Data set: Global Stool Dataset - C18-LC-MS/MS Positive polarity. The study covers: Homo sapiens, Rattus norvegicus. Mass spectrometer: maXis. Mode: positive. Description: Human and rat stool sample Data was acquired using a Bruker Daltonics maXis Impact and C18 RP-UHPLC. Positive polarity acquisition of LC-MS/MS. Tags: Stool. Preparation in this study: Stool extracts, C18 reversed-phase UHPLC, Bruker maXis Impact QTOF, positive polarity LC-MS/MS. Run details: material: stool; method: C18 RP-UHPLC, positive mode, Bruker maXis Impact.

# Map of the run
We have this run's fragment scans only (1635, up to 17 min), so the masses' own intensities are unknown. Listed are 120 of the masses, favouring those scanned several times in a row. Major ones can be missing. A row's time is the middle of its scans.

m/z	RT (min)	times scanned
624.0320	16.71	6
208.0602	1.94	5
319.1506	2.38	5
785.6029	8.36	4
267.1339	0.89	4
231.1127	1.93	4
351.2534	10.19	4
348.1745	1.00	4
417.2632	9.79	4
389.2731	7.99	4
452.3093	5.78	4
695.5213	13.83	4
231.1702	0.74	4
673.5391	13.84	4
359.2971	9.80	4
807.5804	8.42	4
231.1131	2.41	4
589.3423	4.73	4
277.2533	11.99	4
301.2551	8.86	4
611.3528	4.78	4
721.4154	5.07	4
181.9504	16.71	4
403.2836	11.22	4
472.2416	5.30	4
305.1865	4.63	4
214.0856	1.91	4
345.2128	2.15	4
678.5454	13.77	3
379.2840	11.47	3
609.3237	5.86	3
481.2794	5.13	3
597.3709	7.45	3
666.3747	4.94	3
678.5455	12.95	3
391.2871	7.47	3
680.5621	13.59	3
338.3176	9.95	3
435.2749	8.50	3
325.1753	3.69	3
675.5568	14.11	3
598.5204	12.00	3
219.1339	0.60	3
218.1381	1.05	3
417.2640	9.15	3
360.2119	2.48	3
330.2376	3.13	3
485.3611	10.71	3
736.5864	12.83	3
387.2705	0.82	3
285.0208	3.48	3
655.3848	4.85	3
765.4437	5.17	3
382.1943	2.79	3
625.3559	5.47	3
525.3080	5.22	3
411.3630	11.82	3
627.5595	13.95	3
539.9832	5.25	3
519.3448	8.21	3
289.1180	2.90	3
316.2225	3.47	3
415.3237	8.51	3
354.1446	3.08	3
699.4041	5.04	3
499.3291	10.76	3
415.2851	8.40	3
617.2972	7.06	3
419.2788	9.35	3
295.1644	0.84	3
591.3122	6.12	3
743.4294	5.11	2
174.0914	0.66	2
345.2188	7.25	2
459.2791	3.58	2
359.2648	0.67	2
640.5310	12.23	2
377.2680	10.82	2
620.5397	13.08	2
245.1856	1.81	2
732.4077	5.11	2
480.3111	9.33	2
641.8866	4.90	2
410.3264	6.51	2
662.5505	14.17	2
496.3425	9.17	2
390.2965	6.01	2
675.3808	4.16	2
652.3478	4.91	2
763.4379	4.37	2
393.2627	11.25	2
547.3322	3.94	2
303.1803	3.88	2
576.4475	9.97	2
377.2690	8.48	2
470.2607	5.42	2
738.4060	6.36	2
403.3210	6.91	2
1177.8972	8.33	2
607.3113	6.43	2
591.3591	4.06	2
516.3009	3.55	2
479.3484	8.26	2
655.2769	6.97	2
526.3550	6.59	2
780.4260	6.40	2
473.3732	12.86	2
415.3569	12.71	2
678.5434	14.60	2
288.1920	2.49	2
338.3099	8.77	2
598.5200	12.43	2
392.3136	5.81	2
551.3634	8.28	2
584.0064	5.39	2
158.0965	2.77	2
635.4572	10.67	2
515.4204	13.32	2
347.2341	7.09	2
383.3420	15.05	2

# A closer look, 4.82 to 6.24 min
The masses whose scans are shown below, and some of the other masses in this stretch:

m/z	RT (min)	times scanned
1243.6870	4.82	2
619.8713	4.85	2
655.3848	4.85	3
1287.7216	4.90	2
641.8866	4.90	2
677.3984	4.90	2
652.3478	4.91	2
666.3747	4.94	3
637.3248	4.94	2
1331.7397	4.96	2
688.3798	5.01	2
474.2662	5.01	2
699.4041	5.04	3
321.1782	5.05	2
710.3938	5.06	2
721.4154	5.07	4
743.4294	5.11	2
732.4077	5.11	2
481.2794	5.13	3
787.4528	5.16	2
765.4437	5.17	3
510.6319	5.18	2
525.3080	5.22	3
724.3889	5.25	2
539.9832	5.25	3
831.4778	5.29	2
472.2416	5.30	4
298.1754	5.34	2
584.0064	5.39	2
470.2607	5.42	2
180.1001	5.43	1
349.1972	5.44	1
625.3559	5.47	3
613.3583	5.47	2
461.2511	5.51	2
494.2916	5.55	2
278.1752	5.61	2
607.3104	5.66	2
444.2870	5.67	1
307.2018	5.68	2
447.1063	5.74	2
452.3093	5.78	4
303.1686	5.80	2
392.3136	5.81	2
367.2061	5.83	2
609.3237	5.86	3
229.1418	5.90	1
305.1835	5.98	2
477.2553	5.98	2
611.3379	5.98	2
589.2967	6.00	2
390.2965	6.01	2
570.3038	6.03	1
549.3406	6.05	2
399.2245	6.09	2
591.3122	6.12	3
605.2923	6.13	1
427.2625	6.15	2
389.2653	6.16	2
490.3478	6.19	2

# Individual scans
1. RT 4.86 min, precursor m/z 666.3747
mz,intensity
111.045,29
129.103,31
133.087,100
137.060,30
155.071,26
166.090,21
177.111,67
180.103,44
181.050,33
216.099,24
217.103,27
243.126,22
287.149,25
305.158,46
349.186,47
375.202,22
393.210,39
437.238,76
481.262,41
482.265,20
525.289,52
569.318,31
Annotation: Ranked ion formulas (unconfirmed): C31H56NO14+ 0.21.

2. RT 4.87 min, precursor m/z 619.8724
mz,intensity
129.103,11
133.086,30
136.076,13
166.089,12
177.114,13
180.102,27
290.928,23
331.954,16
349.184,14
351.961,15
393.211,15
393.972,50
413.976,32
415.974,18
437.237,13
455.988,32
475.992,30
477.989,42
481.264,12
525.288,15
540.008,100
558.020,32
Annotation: Reads as inorganic or metal-containing ion. A better scan would help confirm this. (p = 0.76)

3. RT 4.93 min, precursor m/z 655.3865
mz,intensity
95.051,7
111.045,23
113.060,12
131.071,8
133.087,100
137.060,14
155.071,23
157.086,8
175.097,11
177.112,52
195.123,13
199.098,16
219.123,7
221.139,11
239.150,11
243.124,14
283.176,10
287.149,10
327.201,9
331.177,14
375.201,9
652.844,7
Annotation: Ranked ion formulas (unconfirmed): C38H55O9+ 0.13.

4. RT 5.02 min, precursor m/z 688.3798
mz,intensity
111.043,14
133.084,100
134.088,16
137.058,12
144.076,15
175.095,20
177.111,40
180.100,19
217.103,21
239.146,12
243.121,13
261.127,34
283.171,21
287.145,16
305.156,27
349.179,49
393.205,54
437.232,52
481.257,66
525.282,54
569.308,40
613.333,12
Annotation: Low-mass fragments fit 144.076 C5H10N3O2+.

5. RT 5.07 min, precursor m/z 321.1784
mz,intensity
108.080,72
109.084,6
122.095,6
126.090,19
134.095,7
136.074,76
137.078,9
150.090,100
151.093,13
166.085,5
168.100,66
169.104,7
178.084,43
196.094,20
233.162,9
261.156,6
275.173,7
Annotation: Likely formula C17H24N2O4 ([M+H]+, ion C17H25N2O4+). (p = 0.89).
Peak formulas, by exact mass: 126.090 C7H12NO+ (loss of C10H13NO3) | 122.095 C8H12N+ (loss of C9H13NO4) | 108.080 C7H10N+

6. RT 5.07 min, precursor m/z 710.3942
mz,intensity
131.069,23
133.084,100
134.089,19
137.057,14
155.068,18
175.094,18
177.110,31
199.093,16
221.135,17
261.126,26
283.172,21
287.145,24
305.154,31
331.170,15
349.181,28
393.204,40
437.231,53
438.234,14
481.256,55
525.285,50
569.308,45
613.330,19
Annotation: No confident match or formula.

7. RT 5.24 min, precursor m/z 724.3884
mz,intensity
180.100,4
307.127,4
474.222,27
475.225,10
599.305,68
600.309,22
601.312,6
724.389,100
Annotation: Ranked ion formulas (unconfirmed): C44H54NO8+ 0.57; C37H58NO13+ 0.25. The first would be C44H53NO8 as [M+H]+.

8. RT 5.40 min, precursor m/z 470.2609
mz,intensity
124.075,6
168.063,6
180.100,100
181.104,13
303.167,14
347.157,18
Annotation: Best ion formula, uncertain: C26H36N3O5+. (p = 0.81).
Peak formulas, by exact mass: 168.063 C3H10N3O5+ | 124.075 C7H10NO+

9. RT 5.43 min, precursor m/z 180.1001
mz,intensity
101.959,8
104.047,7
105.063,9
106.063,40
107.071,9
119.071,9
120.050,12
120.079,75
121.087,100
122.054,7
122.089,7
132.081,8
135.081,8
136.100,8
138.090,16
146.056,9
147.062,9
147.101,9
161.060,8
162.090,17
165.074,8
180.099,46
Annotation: Best ion formula, uncertain: C8H15NNaO2+. (p = 0.55).
Peak formulas, by exact mass: 180.099 C8H15NNaO2+ precursor | 162.090 C8H13NNaO+ (loss of H2O) | 138.090 C6H13NNaO+ (loss of C2H2O) | 120.079 C6H11NNa+ (loss of C2H4O2) | 106.063 C5H9NNa+ (loss of C3H6O2) | 104.047 C5H7NNa+ (loss of C3H8O2)

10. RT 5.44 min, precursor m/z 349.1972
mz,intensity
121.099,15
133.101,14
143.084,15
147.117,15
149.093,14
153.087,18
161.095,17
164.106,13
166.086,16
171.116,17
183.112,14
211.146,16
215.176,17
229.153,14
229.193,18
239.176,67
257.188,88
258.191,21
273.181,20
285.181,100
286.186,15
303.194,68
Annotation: Mass differences fit CH2O2 to 303.194, CH2O2 + H2O to 285.181. Ranked ion formulas (unconfirmed): C15H29N2O7+ 0.65. The first would be C15H28N2O7 as [M+H]+. If C15H29N2O7+: peaks explained: 303.194 C14H27N2O5+, 285.181 C14H25N2O4+, 273.181 C13H25N2O4+, 257.188 C13H25N2O3+, 239.176 C13H23N2O2+, 229.193 C12H25N2O2+, 229.153 C11H21N2O3+, 215.176 C11H23N2O2+, 211.146 C11H19N2O2+, 183.112 C9H15N2O2+, 171.116 C13H15+, 166.086 C9H12NO2+, 161.095 C11H13O+, 153.087 C4H13N2O4+, 149.093 C5H13N2O3+, 147.117 C11H15+, 133.101 C10H13+, 121.099 C4H13N2O2+.

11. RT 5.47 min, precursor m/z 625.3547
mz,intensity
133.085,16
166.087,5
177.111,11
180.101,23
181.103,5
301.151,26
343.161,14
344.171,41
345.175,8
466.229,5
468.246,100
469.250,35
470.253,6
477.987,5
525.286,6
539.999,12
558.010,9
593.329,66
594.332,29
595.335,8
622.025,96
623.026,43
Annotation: Likely formula C34H48N4O7 ([M+H]+, ion C34H49N4O7+). (p = 0.91).
Peak formulas, by exact mass: 468.246 C26H34N3O5+ (loss of C8H15NO2) | 466.229 C27H32NO6+ (loss of C7H17N3O) | 344.171 C16H26NO7+ | 343.161 C14H23N4O6+ | 301.151 C12H21N4O5+ | 166.087 C9H12NO2+

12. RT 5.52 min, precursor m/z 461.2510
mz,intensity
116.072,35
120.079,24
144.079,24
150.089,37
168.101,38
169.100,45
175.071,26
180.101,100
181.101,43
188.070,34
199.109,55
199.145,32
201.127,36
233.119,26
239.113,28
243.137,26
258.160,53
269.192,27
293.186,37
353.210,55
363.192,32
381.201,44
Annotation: Low-mass fragments fit 116.072 C5H10NO2+. Ranked ion formulas (unconfirmed): C21H37N2O9+ 0.11.

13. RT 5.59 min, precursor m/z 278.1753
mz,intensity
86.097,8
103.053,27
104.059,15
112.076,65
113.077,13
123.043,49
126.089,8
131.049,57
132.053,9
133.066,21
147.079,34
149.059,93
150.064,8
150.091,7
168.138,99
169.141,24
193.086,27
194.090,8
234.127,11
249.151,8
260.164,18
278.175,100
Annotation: Likely formula C16H23NO3 ([M+H]+, ion C16H24NO3+). (p = 0.79).
Ranked candidates for C16H23NO3 [M+H]+: 0.44 O=C(CCCCc1ccc(O)c(O)c1)N1CCCCC1 | 0.56 none of these
Peak formulas, by exact mass: 278.175 C16H24NO3+ precursor | 260.164 C16H22NO2+ (loss of H2O) | 249.151 C15H21O3+ (loss of CH3N) | 193.086 C11H13O3+ (loss of C5H11N) | 168.138 C10H18NO+ (loss of C6H6O2) | 150.091 C9H12NO+ (loss of C7H12O2) | 149.059 C9H9O2+ (loss of C7H15NO) | 147.079 C10H11O+ (loss of C6H13NO2) | 133.066 C9H9O+ (loss of C7H15NO2) | 131.049 C9H7O+ (loss of C7H17NO2) | 123.043 C7H7O2+ (loss of C9H17NO) | 112.076 C6H10NO+ (loss of C10H14O2) | 103.053 C8H7+ (loss of C8H17NO3) | 86.097 C5H12N+ (loss of C11H12O3)

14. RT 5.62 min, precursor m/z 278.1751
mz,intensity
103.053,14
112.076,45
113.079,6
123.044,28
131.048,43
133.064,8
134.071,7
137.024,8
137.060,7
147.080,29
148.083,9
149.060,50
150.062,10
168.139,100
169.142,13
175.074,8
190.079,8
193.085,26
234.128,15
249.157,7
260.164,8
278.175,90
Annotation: Likely formula C16H23NO3 ([M+H]+, ion C16H24NO3+). (p = 0.77).
Ranked candidates for C16H23NO3 [M+H]+: 0.44 O=C(CCCCc1ccc(O)c(O)c1)N1CCCCC1 | 0.56 none of these
Peak formulas, by exact mass: 278.175 C16H24NO3+ precursor | 260.164 C16H22NO2+ (loss of H2O) | 193.085 C11H13O3+ (loss of C5H11N) | 168.139 C10H18NO+ (loss of C6H6O2) | 149.060 C9H9O2+ (loss of C7H15NO) | 147.080 C10H11O+ (loss of C6H13NO2) | 137.060 C8H9O2+ (loss of C8H15NO) | 137.024 C7H5O3+ (loss of C9H19N) | 133.064 C9H9O+ (loss of C7H15NO2) | 131.048 C9H7O+ (loss of C7H17NO2) | 123.044 C7H7O2+ (loss of C9H17NO) | 112.076 C6H10NO+ (loss of C10H14O2) | 103.053 C8H7+ (loss of C8H17NO3)

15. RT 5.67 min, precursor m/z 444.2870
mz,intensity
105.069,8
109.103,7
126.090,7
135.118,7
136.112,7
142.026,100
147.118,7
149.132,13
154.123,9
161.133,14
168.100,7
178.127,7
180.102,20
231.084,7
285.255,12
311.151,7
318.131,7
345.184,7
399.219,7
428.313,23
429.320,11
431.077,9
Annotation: Low-mass fragments fit 147.118 C11H15+, 109.103 C8H13+.

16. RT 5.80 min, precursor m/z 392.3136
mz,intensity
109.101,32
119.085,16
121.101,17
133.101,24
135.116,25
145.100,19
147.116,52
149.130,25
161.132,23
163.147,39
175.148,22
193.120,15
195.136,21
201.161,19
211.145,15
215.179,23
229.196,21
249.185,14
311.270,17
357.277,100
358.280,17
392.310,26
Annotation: Composition C24H42NO3+; not identified further. (p = 1.00).
Peak formulas, by exact mass: 357.277 C24H37O2+ (loss of H2O + NH3) | 249.185 C16H25O2+ (loss of C8H17NO) | 229.196 C17H25+ (loss of C7H17NO3) | 215.179 C16H23+ (loss of C8H19NO3) | 175.148 C13H19+ | 161.132 C12H17+ | 147.116 C11H15+ | 135.116 C10H15+ | 133.101 C10H13+ | 121.101 C9H13+ | 119.085 C9H11+ | 109.101 C8H13+

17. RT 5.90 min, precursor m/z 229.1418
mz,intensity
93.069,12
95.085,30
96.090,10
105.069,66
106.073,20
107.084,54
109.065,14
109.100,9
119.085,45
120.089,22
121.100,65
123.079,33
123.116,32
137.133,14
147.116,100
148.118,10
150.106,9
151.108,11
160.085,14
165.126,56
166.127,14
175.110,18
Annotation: Mass differences fit 3 H2O to 175.110, CH2O2 + H2O to 165.126. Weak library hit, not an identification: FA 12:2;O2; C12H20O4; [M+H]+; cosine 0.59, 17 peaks.

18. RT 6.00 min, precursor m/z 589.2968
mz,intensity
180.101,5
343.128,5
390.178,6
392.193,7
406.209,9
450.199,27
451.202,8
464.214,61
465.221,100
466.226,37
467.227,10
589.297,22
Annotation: Likely formula C33H40N4O6 ([M+H]+, ion C33H41N4O6+). (p = 0.80).
Ranked candidates for C33H40N4O6 [M+H]+: 0.13 CC=C1C(=CC2=NC(=Cc3[nH]c(CC4NC(=O)C(CC)=C4C)c(C)c3CCC(=O)O)C(CCC(=O)O)=C2C)NC(=O)C1C (in silico) | 0.87 none of these
Peak formulas, by exact mass: 465.221 C30H29N2O3+ | 343.128 C18H19N2O5+

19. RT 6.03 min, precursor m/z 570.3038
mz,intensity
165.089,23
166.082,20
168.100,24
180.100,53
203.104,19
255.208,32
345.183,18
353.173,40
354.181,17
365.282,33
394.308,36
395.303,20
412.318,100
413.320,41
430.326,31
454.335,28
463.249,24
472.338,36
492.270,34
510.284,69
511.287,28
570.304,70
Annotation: Mass differences fit C2H4O2 to 510.284. Ranked ion formulas (unconfirmed): C31H44N3O5S+ 0.16.

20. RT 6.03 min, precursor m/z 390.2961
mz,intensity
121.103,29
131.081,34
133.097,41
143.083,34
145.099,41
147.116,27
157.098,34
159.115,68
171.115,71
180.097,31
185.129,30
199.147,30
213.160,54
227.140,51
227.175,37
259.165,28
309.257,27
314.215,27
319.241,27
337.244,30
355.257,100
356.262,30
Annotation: Mass differences fit H2O + NH3 to 355.257. Low-mass fragments fit 121.103 C9H13+.

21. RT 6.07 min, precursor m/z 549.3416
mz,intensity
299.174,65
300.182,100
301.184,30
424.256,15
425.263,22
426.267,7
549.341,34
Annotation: Best ion formula, uncertain: C32H43N4O4+. What was isolated is the M+2 isotope of that ion. (p = 0.56)

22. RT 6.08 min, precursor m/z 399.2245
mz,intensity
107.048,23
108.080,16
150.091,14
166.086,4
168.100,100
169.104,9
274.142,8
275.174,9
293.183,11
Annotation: Likely formula C23H30N2O4 ([M+H]+, ion C23H31N2O4+).

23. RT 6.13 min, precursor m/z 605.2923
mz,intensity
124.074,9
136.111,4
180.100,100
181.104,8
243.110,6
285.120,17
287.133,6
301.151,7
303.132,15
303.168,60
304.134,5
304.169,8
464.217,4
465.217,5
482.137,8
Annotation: Likely formula C33H40N4O7 ([M+H]+, ion C33H41N4O7+). A better scan would help confirm this. (p = 0.88).
Peak formulas, by exact mass: 464.217 C26H30N3O5+ (loss of C7H11NO2) | 303.168 C12H23N4O5+ | 301.151 C12H21N4O5+ | 287.133 C18H15N4+ | 285.120 C11H17N4O5+ | 243.110 C9H15N4O4+ | 180.100 C5H14N3O4+ | 136.111 C9H14N+

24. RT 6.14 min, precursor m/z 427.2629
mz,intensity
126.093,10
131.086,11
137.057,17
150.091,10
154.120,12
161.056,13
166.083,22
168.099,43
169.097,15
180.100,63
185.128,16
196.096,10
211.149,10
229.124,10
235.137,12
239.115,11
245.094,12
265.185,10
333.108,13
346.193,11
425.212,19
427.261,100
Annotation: Low-mass fragments fit 126.093 C7H12NO+.

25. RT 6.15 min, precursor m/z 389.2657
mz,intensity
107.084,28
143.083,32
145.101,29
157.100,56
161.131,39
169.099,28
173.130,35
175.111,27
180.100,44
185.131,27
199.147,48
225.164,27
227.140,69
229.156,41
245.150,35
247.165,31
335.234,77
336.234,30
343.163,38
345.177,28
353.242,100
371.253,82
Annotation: Composition C24H37O4+; not identified further. A better scan would help confirm this. Much of the strong signal is not assigned to this ion.

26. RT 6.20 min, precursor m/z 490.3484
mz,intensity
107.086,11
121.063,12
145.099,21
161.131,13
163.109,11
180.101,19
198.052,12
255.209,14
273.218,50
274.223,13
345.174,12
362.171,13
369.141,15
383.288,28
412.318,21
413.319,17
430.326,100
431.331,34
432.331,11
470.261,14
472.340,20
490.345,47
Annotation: Mass differences fit H2O to 472.340, C2H4O2 to 430.326.

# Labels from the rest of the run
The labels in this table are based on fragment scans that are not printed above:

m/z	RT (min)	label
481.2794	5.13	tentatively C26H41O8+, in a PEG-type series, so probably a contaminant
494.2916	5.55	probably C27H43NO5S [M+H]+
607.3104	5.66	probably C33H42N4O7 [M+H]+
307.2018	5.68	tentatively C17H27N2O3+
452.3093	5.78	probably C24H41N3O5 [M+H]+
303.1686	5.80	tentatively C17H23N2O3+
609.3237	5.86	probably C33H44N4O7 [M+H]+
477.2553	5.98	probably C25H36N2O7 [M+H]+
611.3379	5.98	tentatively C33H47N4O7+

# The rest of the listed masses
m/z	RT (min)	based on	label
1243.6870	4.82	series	likely a PEG-type polymer or detergent, one of a series with steps of C2H4O
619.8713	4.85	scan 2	probably an inorganic or metal-containing ion
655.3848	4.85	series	likely a PEG-type polymer or detergent, one of a series with steps of C2H4O
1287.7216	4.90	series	likely a PEG-type polymer or detergent, one of a series with steps of C2H4O
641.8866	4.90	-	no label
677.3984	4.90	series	likely a PEG-type polymer or detergent, one of a series with steps of C2H4O
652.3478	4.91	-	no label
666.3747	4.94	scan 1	no label
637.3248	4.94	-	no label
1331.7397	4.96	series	likely a PEG-type polymer or detergent, one of a series with steps of C2H4O
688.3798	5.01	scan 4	no label
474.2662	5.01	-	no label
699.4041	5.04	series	likely a PEG-type polymer or detergent, one of a series with steps of C2H4O
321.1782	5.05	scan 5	probably C17H24N2O4 [M+H]+
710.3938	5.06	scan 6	no label
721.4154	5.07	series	likely a PEG-type polymer or detergent, one of a series with steps of C2H4O
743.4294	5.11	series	likely a PEG-type polymer or detergent, one of a series with steps of C2H4O
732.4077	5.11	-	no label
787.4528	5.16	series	likely a PEG-type polymer or detergent, one of a series with steps of C2H4O
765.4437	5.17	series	likely a PEG-type polymer or detergent, one of a series with steps of C2H4O
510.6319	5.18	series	likely a PEG-type polymer or detergent, one of a series with steps of C2H4O
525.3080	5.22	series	likely a PEG-type polymer or detergent, one of a series with steps of C2H4O
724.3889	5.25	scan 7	no label
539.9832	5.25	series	likely a PEG-type polymer or detergent, one of a series with steps of C2H4O
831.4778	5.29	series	likely a PEG-type polymer or detergent, one of a series with steps of C2H4O
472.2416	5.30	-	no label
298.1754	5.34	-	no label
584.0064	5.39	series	likely a PEG-type polymer or detergent, one of a series with steps of C2H4O
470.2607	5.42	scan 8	tentatively C26H36N3O5+
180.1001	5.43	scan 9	tentatively C8H15NNaO2+
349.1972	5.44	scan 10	no label
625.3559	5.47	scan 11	probably C34H48N4O7 [M+H]+
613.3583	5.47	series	likely a PEG-type polymer or detergent, one of a series with steps of C2H4O
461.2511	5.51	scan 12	no label
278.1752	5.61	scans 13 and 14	probably C16H23NO3 [M+H]+
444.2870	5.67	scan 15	no label
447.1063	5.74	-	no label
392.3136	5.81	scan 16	C24H42NO3+
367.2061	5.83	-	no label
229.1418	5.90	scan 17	no label
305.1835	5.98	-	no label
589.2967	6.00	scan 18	probably C33H40N4O6 [M+H]+
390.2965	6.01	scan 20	no label
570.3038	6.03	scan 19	no label
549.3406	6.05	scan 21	perhaps an isotope peak of C32H43N4O4+
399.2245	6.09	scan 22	probably C23H30N2O4 [M+H]+
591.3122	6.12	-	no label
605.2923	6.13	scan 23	probably C33H40N4O7 [M+H]+
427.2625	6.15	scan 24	no label
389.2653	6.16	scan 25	probably C24H37O4+ (the spectrum may be mixed)
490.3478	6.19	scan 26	no label